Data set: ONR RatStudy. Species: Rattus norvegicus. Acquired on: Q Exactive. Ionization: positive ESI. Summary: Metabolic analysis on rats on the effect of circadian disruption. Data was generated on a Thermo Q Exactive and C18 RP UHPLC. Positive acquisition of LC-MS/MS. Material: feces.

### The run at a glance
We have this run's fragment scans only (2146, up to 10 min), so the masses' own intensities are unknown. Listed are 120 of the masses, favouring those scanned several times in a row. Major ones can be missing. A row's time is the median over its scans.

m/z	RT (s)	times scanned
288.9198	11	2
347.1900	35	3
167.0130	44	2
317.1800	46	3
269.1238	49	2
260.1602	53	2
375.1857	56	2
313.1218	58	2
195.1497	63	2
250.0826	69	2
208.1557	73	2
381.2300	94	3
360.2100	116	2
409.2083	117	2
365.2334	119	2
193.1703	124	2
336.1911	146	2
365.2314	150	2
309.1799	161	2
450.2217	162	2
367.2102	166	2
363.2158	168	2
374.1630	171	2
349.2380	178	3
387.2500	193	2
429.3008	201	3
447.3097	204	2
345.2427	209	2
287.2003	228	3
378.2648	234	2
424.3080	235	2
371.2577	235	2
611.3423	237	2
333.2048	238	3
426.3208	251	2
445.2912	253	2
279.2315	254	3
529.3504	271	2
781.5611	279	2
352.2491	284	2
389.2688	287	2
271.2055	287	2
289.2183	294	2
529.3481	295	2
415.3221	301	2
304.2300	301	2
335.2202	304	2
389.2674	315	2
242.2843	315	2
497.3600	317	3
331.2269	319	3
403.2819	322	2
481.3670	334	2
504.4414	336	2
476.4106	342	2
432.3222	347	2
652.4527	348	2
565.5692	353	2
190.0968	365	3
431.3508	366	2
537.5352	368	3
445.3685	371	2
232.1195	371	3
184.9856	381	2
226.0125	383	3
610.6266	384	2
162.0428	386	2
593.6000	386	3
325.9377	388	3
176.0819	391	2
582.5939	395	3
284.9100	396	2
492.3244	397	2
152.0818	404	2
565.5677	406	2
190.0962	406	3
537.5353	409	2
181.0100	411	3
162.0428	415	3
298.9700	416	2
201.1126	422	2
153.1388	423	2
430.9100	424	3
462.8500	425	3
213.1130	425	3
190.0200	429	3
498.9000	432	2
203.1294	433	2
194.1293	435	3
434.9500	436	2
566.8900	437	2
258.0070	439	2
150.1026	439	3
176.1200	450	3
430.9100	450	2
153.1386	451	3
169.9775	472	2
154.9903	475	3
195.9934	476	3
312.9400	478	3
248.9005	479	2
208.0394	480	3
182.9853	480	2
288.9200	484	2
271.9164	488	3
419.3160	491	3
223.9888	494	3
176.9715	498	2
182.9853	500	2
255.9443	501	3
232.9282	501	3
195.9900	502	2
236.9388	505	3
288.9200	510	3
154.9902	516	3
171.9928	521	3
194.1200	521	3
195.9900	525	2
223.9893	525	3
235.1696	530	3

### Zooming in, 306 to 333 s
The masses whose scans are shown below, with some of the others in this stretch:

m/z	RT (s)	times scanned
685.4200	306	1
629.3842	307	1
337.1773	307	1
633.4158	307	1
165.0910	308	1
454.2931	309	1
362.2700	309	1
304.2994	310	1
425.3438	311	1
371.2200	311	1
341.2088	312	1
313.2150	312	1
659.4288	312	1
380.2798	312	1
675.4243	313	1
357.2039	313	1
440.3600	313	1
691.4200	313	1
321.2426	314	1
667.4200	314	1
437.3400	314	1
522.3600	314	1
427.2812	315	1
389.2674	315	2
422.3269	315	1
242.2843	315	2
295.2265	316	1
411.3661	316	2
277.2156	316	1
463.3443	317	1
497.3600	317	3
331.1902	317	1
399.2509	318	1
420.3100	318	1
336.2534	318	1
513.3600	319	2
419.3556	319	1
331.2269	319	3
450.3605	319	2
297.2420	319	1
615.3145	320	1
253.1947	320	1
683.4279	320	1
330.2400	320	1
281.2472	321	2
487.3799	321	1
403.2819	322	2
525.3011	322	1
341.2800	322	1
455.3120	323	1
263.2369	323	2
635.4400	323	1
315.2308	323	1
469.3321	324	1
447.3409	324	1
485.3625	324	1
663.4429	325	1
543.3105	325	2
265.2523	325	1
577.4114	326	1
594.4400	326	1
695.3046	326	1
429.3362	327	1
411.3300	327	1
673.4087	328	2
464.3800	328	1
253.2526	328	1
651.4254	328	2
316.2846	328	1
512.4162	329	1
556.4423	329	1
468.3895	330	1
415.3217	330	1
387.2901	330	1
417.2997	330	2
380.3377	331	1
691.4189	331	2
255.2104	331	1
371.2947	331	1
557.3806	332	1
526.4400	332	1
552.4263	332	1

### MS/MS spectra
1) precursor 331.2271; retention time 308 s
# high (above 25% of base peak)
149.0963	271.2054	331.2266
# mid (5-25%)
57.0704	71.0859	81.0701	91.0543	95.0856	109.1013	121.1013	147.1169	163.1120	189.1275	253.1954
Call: Ion C21H31O3+, likely [M+H]+ of C21H30O3; structure open. (p = 0.88). Likely class: Prenol lipids.
Annotated peaks: 331.2266 precursor; 271.2054 C19H27O+ loss of C2H4O2; 253.1954 C19H25+ loss of C2H6O3; 189.1275 C13H17O+ loss of C8H14O2; 163.1120 C11H15O+ loss of C10H16O2; 149.0963 C10H13O+ loss of C11H18O2; 147.1169 C11H15+ loss of C10H16O3; 121.1013 C9H13+; 109.1013 C8H13+; 95.0856 C7H11+; 91.0543 C7H7+; 81.0701 C6H9+; 71.0859 C5H11+; 57.0704 C4H9+

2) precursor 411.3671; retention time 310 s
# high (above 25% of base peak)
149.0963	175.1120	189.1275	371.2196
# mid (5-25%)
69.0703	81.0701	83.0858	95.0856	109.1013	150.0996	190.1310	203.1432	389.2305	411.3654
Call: By mass alone: 109.1013 C8H13+, 95.0856 C7H11+, 83.0858 C6H11+, 81.0701 C6H9+, 69.0703 C5H9+. Formula: undetermined. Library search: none.

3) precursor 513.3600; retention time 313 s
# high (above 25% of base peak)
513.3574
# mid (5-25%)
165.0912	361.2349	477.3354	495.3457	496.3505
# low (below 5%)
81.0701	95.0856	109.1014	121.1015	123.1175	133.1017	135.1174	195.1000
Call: Tentative composition C32H49O5+. A better scan would help confirm this. (p = 0.64).
Structure candidates for C32H48O5 [M+H]+, most likely first: AKBA, CC(=O)OC1CCC2(C)C(CCC3(C)C2C(=O)C=C2C4C(C)C(C)CCC4(C)CCC23C)C1(C)C(=O)O, p=0.18; none of these, p=0.82
Annotated peaks: 513.3574 precursor; 495.3457 C32H47O4+ loss of H2O; 477.3354 C32H45O3+ loss of 2 H2O; 165.0912 C10H13O2+; 135.1174 C10H15+; 133.1017 C10H13+; 123.1175 C9H15+; 121.1015 C9H13+; 109.1014 C8H13+; 95.0856 C7H11+; 81.0701 C6H9+

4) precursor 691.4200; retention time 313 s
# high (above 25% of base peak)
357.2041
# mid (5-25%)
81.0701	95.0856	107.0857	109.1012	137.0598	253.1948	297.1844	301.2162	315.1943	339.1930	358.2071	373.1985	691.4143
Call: Tentative composition C40H60NaO8+. A better scan would help confirm this. (p = 0.68).
Annotated peaks: 691.4143 precursor; 373.1985 C20H30NaO5+; 339.1930 C20H28NaO3+; 301.2162 C20H29O2+; 253.1948 C19H25+; 137.0598 C8H9O2+; 109.1012 C8H13+; 107.0857 C8H11+; 95.0856 C7H11+; 81.0701 C6H9+

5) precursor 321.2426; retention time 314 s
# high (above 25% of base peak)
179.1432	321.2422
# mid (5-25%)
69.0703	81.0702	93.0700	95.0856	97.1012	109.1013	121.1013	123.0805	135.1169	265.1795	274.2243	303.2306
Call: Tentatively the lipid FA 20:4;O (C20H32O3, [M+H]+). (p = 0.51).
Annotated peaks: 321.2422 precursor; 303.2306 C20H31O2+ loss of H2O; 265.1795 C16H25O3+ loss of C4H8; 179.1432 C12H19O+ loss of C8H14O2; 135.1169 C10H15+ loss of C10H18O3; 123.0805 C8H11O+ loss of C12H22O2; 121.1013 C9H13+; 109.1013 C8H13+; 97.1012 C7H13+; 95.0856 C7H11+; 93.0700 C7H9+; 81.0702 C6H9+; 69.0703 C5H9+

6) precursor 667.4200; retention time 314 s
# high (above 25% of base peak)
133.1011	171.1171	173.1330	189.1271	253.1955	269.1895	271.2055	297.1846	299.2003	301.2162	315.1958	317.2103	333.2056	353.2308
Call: By mass alone: 173.1330 C13H17+, 171.1171 C13H15+, 133.1011 C10H13+. Formula candidates: C40H59O8+ 0.15. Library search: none.

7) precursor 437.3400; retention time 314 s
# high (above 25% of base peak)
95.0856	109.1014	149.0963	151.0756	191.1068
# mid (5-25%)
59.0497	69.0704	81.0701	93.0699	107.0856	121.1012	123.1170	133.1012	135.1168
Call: Tentative composition C30H45O2+. A better scan would help confirm this. (p = 0.90).
Annotated peaks: 191.1068 C12H15O2+; 151.0756 C9H11O2+; 149.0963 C10H13O+; 135.1168 C10H15+; 133.1012 C10H13+; 123.1170 C9H15+; 121.1012 C9H13+; 109.1014 C8H13+; 107.0856 C8H11+; 95.0856 C7H11+; 93.0699 C7H9+; 81.0701 C6H9+; 69.0704 C5H9+; 59.0497 C3H7O+

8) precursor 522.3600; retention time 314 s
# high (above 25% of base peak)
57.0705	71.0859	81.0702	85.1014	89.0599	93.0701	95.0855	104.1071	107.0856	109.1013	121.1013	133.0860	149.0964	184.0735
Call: By mass alone: 121.1013 C9H13+, 109.1013 C8H13+, 107.0856 C8H11+, 104.1071 C5H14NO+, 95.0855 C7H11+, 93.0701 C7H9+, 89.0599 C4H9O2+, 85.1014 C6H13+, 81.0702 C6H9+, 71.0859 C5H11+, 57.0705 C4H9+. Formula: undetermined. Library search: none.

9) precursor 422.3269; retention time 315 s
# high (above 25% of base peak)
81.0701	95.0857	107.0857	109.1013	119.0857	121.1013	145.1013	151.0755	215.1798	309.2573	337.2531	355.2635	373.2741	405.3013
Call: Likely methyl (3alpha)-3-hydroxy-12-oxocholan-24-oate, COC(=O)CCC(C)C1CCC2C3CCC4CC(O)CCC4(C)C3CC(=O)C12C or a close isomer (C25H40O4, [M+NH4]+). (p = 0.88). Likely class: Steroids and steroid derivatives.
Structure candidates for C25H40O4 [M+NH4]+, most likely first: methyl (3alpha)-3-hydroxy-12-oxocholan-24-oate, COC(=O)CCC(C)C1CCC2C3CCC4CC(O)CCC4(C)C3CC(=O)C12C, p=0.35; COC1CCC2(C)C(CCC3C2CC(=O)C2(C)C(C(C)CCC(=O)O)CCC32)C1, p=0.09; COC(=O)CCC(C)C1CCC2C3CCC4CCCCC4(C)C3C(O)C(=O)C12C, p=0.03; none of these, p=0.53
Annotated peaks: 405.3013 C25H41O4+ loss of NH3; 373.2741 C24H37O3+; 355.2635 C24H35O2+; 337.2531 C24H33O+; 309.2573 C23H33+; 215.1798 C16H23+; 151.0755 C9H11O2+; 145.1013 C11H13+; 121.1013 C9H13+; 119.0857 C9H11+; 109.1013 C8H13+; 107.0857 C8H11+; 95.0857 C7H11+; 81.0701 C6H9+

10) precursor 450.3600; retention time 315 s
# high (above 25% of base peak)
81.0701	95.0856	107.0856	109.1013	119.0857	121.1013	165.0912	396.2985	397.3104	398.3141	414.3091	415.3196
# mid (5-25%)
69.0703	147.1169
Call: Ion C27H48NO4+, likely [M+NH4]+ of C27H44O4; structure open. (p = 0.84). Likely class: Steroids and steroid derivatives.
Structure candidates for C27H44O4 [M+NH4]+, most likely first: 3beta,7alpha-Dihydroxy-5-cholestenoate, CC(CCCC(C)C1CCC2C3C(O)C=C4CC(O)CCC4(C)C3CCC12C)C(=O)O, p=0.17; CC(CCCC(C)C1CCC2C3=CCC4CC(O)CCC4(C)C3CC(O)C21C)C(=O)O (in silico), p=0.03; none of these, p=0.80
Annotated peaks: 415.3196 C27H43O3+ loss of H2O + NH3; 397.3104 C27H41O2+ loss of 2 H2O + NH3; 165.0912 C10H13O2+; 147.1169 C11H15+; 121.1013 C9H13+; 119.0857 C9H11+; 109.1013 C8H13+; 107.0856 C8H11+; 95.0856 C7H11+; 81.0701 C6H9+; 69.0703 C5H9+

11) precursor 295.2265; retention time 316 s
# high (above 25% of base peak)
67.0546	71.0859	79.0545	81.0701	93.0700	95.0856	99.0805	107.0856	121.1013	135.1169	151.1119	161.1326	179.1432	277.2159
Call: Ion C18H31O3+, likely [M+H]+ of C18H30O3; structure open. (p = 0.99). Likely class: Fatty Acyls.
Annotated peaks: 277.2159 C18H29O2+ loss of H2O; 179.1432 C12H19O+ loss of C6H12O2; 161.1326 C12H17+ loss of C6H14O3; 151.1119 C10H15O+ loss of C8H16O2; 135.1169 C10H15+ loss of C8H16O3; 121.1013 C9H13+ loss of C9H18O3; 107.0856 C8H11+ loss of C10H20O3; 99.0805 C6H11O+ loss of C12H20O2; 95.0856 C7H11+; 93.0700 C7H9+; 81.0701 C6H9+; 79.0545 C6H7+; 71.0859 C5H11+; 67.0546 C5H7+

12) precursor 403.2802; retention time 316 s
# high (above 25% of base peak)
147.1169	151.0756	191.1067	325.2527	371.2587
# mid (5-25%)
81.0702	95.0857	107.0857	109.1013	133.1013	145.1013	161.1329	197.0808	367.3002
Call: By mass alone: 161.1329 C12H17+, 147.1169 C11H15+, 145.1013 C11H13+, 133.1013 C10H13+, 109.1013 C8H13+, 107.0857 C8H11+, 95.0857 C7H11+, 81.0702 C6H9+. Formula: undetermined. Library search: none.

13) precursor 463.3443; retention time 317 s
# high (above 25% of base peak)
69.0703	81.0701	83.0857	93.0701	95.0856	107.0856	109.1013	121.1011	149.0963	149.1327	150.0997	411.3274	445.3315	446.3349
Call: Tentative composition C28H47O5+. (p = 0.78).
Annotated peaks: 445.3315 C28H45O4+ loss of H2O; 149.1327 C11H17+; 149.0963 C10H13O+; 121.1011 C9H13+; 109.1013 C8H13+; 107.0856 C8H11+; 95.0856 C7H11+; 93.0701 C7H9+; 83.0857 C6H11+; 81.0701 C6H9+; 69.0703 C5H9+

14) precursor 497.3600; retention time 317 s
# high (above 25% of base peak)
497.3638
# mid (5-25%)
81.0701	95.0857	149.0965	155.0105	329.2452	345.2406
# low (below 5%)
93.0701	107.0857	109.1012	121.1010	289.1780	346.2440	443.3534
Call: Tentative composition C30H50NaO4+. A better scan would help confirm this. (p = 0.70).
Annotated peaks: 497.3638 precursor; 443.3534 C29H47O3+ loss of CH3NaO; 329.2452 C20H34NaO2+ loss of C10H16O2; 289.1780 C16H26NaO3+; 149.0965 C10H13O+; 121.1010 C9H13+; 109.1012 C8H13+; 107.0857 C8H11+; 95.0857 C7H11+; 93.0701 C7H9+; 81.0701 C6H9+

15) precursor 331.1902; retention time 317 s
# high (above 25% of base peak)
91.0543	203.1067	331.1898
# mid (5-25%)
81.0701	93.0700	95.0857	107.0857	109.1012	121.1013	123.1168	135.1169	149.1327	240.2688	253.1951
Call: Ion C20H27O4+, likely [M+H]+ of C20H26O4; structure open. (p = 0.83).
Annotated peaks: 331.1898 precursor; 253.1951 C19H25+ loss of CH2O4; 203.1067 C13H15O2+ loss of C7H12O2; 149.1327 C11H17+ loss of C9H10O4; 135.1169 C10H15+ loss of C10H12O4; 123.1168 C9H15+; 121.1013 C9H13+; 109.1012 C8H13+; 107.0857 C8H11+; 95.0857 C7H11+; 93.0700 C7H9+; 91.0543 C7H7+; 81.0701 C6H9+

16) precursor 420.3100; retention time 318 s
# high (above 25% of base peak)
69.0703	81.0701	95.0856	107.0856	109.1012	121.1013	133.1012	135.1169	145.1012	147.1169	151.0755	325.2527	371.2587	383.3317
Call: Ion C25H42NO4+, likely [M+NH4]+ of C25H38O4; structure open. (p = 0.86). Likely class: Steroids and steroid derivatives.
Annotated peaks: 371.2587 C24H35O3+; 325.2527 C23H33O+; 151.0755 C9H11O2+; 147.1169 C11H15+; 145.1012 C11H13+; 135.1169 C10H15+; 133.1012 C10H13+; 121.1013 C9H13+; 109.1012 C8H13+; 107.0856 C8H11+; 95.0856 C7H11+; 81.0701 C6H9+; 69.0703 C5H9+

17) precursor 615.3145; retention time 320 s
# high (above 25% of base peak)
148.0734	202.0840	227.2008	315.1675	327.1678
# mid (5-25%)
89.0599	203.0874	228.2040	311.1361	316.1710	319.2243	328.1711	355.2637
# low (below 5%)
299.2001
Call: Ion C33H44N4NaO6+, likely [M+Na]+ of C33H44N4O6; structure open. (p = 0.73).
Annotated peaks: 355.2637 C24H35O2+; 227.2008 C14H27O2+; 202.0840 C10H13NNaO2+; 148.0734 C7H11NNaO+

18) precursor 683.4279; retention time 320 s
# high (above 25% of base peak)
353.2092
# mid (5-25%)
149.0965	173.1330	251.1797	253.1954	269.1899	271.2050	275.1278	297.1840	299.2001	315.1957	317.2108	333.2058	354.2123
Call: This mass peaks at the same time as that of scan 1, and together they fit one molecule, C21H30O3, as [M+H]+ there and [2M+Na]+ here. From this scan alone: By mass alone: 173.1330 C13H17+, 149.0965 C10H13O+. Formula candidates: C37H64O9P+ 0.21. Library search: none.

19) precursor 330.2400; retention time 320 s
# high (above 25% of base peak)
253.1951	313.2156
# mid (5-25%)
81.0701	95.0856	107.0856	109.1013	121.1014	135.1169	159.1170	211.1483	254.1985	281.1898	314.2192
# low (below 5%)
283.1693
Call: By mass alone: 135.1169 C10H15+, 121.1014 C9H13+, 109.1013 C8H13+, 107.0856 C8H11+, 95.0856 C7H11+, 81.0701 C6H9+. Formula: undetermined. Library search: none.

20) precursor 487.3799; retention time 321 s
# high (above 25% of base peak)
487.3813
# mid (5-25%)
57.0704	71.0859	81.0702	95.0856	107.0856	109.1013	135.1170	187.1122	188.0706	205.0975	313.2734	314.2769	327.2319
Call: Tentative composition C31H51O4+. A better scan would help confirm this. (p = 0.76).
Annotated peaks: 487.3813 precursor; 327.2319 C22H31O2+ loss of C9H20O2; 313.2734 C19H37O3+ loss of C12H14O; 187.1122 C13H15O+; 135.1170 C10H15+; 109.1013 C8H13+; 107.0856 C8H11+; 95.0856 C7H11+; 81.0702 C6H9+; 71.0859 C5H11+; 57.0704 C4H9+

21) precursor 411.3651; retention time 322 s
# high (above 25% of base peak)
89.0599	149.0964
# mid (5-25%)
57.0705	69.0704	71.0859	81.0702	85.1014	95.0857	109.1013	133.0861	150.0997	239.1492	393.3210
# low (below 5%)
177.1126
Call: By mass alone: 109.1013 C8H13+, 95.0857 C7H11+, 89.0599 C4H9O2+, 85.1014 C6H13+, 81.0702 C6H9+, 71.0859 C5H11+, 69.0704 C5H9+, 57.0705 C4H9+. Formula: undetermined. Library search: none.

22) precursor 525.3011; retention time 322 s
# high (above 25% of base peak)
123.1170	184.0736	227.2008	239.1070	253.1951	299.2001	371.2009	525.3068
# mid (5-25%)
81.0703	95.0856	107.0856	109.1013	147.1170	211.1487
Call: By mass alone: 147.1170 C11H15+, 123.1170 C9H15+, 109.1013 C8H13+, 107.0856 C8H11+, 95.0856 C7H11+, 81.0703 C6H9+. Formula candidates: C23H45N2O11+ 0.24; C27H45N2O6S+ 0.14. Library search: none.

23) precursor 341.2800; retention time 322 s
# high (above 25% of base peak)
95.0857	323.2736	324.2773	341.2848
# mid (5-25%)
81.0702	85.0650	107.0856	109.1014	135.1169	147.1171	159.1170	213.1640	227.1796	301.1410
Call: By mass alone: 147.1171 C11H15+, 135.1169 C10H15+, 109.1014 C8H13+, 107.0856 C8H11+, 95.0857 C7H11+, 81.0702 C6H9+. Formula: undetermined. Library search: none.

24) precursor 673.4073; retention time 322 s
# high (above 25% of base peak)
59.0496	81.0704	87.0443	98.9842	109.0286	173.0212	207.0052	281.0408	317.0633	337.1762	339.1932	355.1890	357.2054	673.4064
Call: Ion C40H58NaO7+, likely [M+Na]+ of C40H58O7; structure open. This ion alone may not settle the call. (p = 0.73).
Annotated peaks: 673.4064 precursor; 339.1932 C20H28NaO3+; 337.1762 C20H26NaO3+; 317.0633 C14H14NaO7+; 281.0408 C14H10NaO5+; 173.0212 C8H6NaO3+; 109.0286 C6H5O2+; 87.0443 C4H7O2+; 81.0704 C6H9+; 59.0496 C3H7O+

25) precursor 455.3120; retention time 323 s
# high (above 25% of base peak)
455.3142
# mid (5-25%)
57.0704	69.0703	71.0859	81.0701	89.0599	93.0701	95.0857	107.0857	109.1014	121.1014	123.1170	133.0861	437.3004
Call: Tentative composition C27H44NaO4+. This ion alone may not settle the call. (p = 0.79).
Annotated peaks: 455.3142 precursor; 437.3004 C27H42NaO3+ loss of H2O; 123.1170 C9H15+; 121.1014 C9H13+; 109.1014 C8H13+; 107.0857 C8H11+; 95.0857 C7H11+; 93.0701 C7H9+; 81.0701 C6H9+; 71.0859 C5H11+; 69.0703 C5H9+; 57.0704 C4H9+

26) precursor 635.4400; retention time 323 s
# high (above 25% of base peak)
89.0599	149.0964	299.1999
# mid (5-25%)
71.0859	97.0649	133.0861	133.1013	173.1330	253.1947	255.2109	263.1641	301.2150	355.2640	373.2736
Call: By mass alone: 173.1330 C13H17+, 133.1013 C10H13+, 89.0599 C4H9O2+, 71.0859 C5H11+. Formula: undetermined. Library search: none.

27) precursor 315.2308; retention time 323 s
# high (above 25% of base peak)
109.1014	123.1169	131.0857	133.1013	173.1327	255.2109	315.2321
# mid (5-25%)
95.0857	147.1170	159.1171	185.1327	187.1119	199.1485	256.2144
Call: Tentatively Methyl dehydroabietate, COC(=O)C1(C)CCCC2(C)c3ccc(C(C)C)cc3CCC12 or a related isomer (C21H30O2, [M+H]+). (p = 0.50). Likely class: Prenol lipids.
Structure candidates for C21H30O2 [M+H]+, most likely first: Methyl dehydroabietate, COC(=O)C1(C)CCCC2(C)c3ccc(C(C)C)cc3CCC12, p=0.41; Cc1cc2c(cc1C(C)C)CCC1C(C)(C(=O)O)CCCC21C, p=0.03; none of these, p=0.56
Annotated peaks: 315.2321 precursor; 255.2109 C19H27+ loss of C2H4O2; 199.1485 C15H19+ loss of C6H12O2; 187.1119 C13H15O+ loss of C8H16O; 185.1327 C14H17+ loss of C7H14O2; 173.1327 C13H17+ loss of C8H14O2; 159.1171 C12H15+ loss of C9H16O2; 147.1170 C11H15+ loss of C10H16O2; 133.1013 C10H13+ loss of C11H18O2; 131.0857 C10H11+ loss of C11H20O2; 123.1169 C9H15+ loss of C12H16O2; 109.1014 C8H13+; 95.0857 C7H11+

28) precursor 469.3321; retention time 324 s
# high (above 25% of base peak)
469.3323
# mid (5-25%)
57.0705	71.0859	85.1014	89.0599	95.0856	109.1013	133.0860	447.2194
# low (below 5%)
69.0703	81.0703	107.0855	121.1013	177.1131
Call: Ion C28H46NaO4+, likely [M+Na]+ of C28H46O4; structure open. (p = 0.75).
Annotated peaks: 469.3323 precursor; 121.1013 C9H13+; 109.1013 C8H13+; 107.0855 C8H11+; 95.0856 C7H11+; 85.1014 C6H13+; 81.0703 C6H9+; 71.0859 C5H11+; 69.0703 C5H9+; 57.0705 C4H9+

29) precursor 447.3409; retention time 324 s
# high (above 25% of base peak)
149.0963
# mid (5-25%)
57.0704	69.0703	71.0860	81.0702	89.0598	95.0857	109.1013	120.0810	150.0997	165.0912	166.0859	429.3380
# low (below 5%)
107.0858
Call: By mass alone: 120.0810 C8H10N+, 109.1013 C8H13+, 95.0857 C7H11+, 89.0598 C4H9O2+, 81.0702 C6H9+, 71.0860 C5H11+, 69.0703 C5H9+, 57.0704 C4H9+. Formula candidates: C23H47N2O6+ 0.14. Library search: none.

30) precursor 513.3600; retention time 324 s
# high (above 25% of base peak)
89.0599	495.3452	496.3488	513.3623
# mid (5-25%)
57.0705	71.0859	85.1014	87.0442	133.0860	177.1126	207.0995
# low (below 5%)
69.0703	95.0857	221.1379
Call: By mass alone: 89.0599 C4H9O2+, 87.0442 C4H7O2+, 85.1014 C6H13+, 71.0859 C5H11+, 57.0705 C4H9+. Formula: undetermined. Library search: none.

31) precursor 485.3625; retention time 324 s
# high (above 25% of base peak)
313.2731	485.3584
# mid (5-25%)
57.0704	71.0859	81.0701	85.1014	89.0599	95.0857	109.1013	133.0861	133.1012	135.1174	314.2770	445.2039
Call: By mass alone: 135.1174 C10H15+, 133.1012 C10H13+, 109.1013 C8H13+, 95.0857 C7H11+, 89.0599 C4H9O2+, 85.1014 C6H13+, 81.0701 C6H9+, 71.0859 C5H11+, 57.0704 C4H9+. Formula: undetermined. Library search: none.

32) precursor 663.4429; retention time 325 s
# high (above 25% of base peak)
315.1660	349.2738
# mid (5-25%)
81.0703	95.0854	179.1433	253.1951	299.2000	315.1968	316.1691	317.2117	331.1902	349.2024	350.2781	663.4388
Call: By mass alone: 95.0854 C7H11+, 81.0703 C6H9+. Formula: undetermined. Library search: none.

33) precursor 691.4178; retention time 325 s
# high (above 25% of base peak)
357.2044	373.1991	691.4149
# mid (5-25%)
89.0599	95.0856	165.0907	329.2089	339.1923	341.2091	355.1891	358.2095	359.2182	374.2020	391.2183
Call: Tentative composition C40H60NaO8+. (p = 0.77).
Annotated peaks: 691.4149 precursor; 359.2182 C20H32NaO4+; 339.1923 C20H28NaO3+; 329.2089 C19H30NaO3+; 165.0907 C10H13O2+; 95.0856 C7H11+

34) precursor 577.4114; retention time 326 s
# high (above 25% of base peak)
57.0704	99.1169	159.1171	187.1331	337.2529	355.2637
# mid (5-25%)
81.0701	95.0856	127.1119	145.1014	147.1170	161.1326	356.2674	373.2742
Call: Tentative composition C34H57O7+. (p = 0.56).
Annotated peaks: 373.2742 C24H37O3+; 355.2637 C24H35O2+; 187.1331 C10H19O3+; 161.1326 C12H17+; 159.1171 C12H15+; 147.1170 C11H15+; 145.1014 C11H13+; 127.1119 C8H15O+; 99.1169 C7H15+; 95.0856 C7H11+; 81.0701 C6H9+; 57.0704 C4H9+

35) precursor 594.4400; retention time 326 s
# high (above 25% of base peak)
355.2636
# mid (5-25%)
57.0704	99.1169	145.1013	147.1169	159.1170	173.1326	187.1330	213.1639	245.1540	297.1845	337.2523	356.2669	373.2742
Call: Ion C34H60NO7+, likely [M+NH4]+ of C34H56O7; structure open. Some main peaks are unassigned, so the spectrum may be mixed.

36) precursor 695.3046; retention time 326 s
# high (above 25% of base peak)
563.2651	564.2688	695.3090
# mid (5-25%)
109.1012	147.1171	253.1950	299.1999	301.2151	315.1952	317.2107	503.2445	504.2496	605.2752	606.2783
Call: Tentative composition C39H43N4O8+. (p = 0.53).
Annotated peaks: 695.3090 precursor; 606.2783 C33H40N3O8+ loss of C6H3N; 605.2752 C36H37N4O5+ loss of C3H6O3; 563.2651 C34H35N4O4+ loss of C5H8O4; 504.2496 C29H34N3O5+ loss of C10H9NO3; 317.2107 C20H29O3+; 315.1952 C20H27O3+; 299.1999 C20H27O2+; 253.1950 C19H25+; 147.1171 C11H15+; 109.1012 C8H13+

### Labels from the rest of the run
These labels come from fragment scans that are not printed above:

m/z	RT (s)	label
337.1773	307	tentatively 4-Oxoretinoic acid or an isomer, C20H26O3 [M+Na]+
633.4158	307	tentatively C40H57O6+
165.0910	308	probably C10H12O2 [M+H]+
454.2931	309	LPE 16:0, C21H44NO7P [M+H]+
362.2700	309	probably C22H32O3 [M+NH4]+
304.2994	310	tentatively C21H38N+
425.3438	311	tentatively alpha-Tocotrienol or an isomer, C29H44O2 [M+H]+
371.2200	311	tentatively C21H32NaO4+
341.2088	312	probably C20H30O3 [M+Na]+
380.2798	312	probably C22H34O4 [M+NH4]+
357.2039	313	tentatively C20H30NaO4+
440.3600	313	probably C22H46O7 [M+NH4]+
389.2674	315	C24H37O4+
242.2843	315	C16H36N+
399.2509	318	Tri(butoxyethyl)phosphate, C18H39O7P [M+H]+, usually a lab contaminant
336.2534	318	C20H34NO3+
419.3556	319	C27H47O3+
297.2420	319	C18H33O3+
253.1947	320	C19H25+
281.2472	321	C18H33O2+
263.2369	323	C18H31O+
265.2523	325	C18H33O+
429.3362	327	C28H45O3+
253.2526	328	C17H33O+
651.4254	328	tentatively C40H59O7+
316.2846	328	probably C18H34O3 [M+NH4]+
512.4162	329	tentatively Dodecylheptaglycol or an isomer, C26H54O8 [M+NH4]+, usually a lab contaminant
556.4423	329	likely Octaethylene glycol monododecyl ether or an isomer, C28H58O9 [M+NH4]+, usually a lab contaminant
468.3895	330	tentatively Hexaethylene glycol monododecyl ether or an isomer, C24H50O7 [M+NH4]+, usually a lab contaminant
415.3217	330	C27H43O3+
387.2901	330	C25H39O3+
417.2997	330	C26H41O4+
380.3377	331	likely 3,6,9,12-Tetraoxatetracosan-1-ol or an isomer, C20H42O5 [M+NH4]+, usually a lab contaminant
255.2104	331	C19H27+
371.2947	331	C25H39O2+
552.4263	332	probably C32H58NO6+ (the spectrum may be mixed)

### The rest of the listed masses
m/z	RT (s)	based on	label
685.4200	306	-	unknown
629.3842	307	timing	probably [2M+H]+ of the molecule that gives 337.1773 (tentatively 4-Oxoretinoic acid or an isomer)
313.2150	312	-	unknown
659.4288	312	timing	probably [2M+Na]+ of the molecule that gives 341.2088 (C20H30O3)
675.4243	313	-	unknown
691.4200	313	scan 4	tentatively C40H60NaO8+
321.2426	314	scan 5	tentatively FA 20:4;O, C20H32O3 [M+H]+
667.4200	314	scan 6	unknown
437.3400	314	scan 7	tentatively C30H45O2+
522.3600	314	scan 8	unknown
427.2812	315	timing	probably [M+Na]+ of the molecule that gives 422.3269 (C25H40O4)
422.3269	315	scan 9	likely methyl (3alpha)-3-hydroxy-12-oxocholan-24-oate or an isomer, C25H40O4 [M+NH4]+
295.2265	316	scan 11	probably C18H30O3 [M+H]+
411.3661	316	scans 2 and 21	unknown
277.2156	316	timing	probably [M+H-H2O]+ of the molecule that gives 295.2265 (C18H30O3)
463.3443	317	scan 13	tentatively C28H47O5+
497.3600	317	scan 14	tentatively C30H50NaO4+
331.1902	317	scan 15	probably C20H26O4 [M+H]+
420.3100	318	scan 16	probably C25H38O4 [M+NH4]+
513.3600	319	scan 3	tentatively C32H49O5+
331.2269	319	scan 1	probably C21H30O3 [M+H]+
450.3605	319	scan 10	probably C27H44O4 [M+NH4]+
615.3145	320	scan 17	probably C33H44N4O6 [M+Na]+
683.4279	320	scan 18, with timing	probably [2M+Na]+ of the molecule that gives 331.2269 (C21H30O3)
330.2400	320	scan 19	unknown
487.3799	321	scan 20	tentatively C31H51O4+
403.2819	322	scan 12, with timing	probably [M+H]+ of the molecule that gives 420.3100 (C25H38O4)
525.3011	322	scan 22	unknown
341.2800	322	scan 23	unknown
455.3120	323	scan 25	tentatively C27H44NaO4+
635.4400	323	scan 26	unknown
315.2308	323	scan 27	tentatively Methyl dehydroabietate or an isomer, C21H30O2 [M+H]+
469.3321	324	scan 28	probably C28H46O4 [M+Na]+
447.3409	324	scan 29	unknown
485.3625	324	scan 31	unknown
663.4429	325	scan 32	unknown
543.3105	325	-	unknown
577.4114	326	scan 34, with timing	probably [M+H]+ of the molecule that gives 594.4400 (C34H56O7)
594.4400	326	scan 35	probably C34H56O7 [M+NH4]+ (the spectrum may be mixed)
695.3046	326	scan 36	tentatively C39H43N4O8+
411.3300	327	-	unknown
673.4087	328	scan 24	probably C40H58O7 [M+Na]+
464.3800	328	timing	probably [M+NH4]+ of the molecule that gives 469.3321 (C28H46O4)
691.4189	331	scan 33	tentatively C40H60NaO8+
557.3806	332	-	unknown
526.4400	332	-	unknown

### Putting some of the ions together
- At 307 s, 2 masses probably come from one molecule, tentatively 4-Oxoretinoic acid or an isomer (C20H26O3): 337.1773 [M+Na]+ and 629.3842 [2M+H]+.
- At 312 s, 2 masses probably come from one molecule, C20H30O3: 341.2088 [M+Na]+ and 659.4288 [2M+Na]+.
- At 315 s, 2 masses probably come from one molecule, likely methyl (3alpha)-3-hydroxy-12-oxocholan-24-oate or an isomer (C25H40O4): 422.3269 [M+NH4]+ and 427.2812 [M+Na]+.
- At 316 s, 2 masses probably come from one molecule, C18H30O3: 295.2265 [M+H]+ and 277.2156 [M+H-H2O]+.
- At 318 s, 2 masses probably come from one molecule, C25H38O4: 420.3100 [M+NH4]+ and 403.2819 [M+H]+.
- At 319 s, 2 masses probably come from one molecule, C21H30O3: 331.2269 [M+H]+ and 683.4279 [2M+Na]+.
- At 324 s, 2 masses probably come from one molecule, C28H46O4: 469.3321 [M+Na]+ and 464.3800 [M+NH4]+.
- At 326 s, 2 masses probably come from one molecule, C34H56O7: 594.4400 [M+NH4]+ and 577.4114 [M+H]+.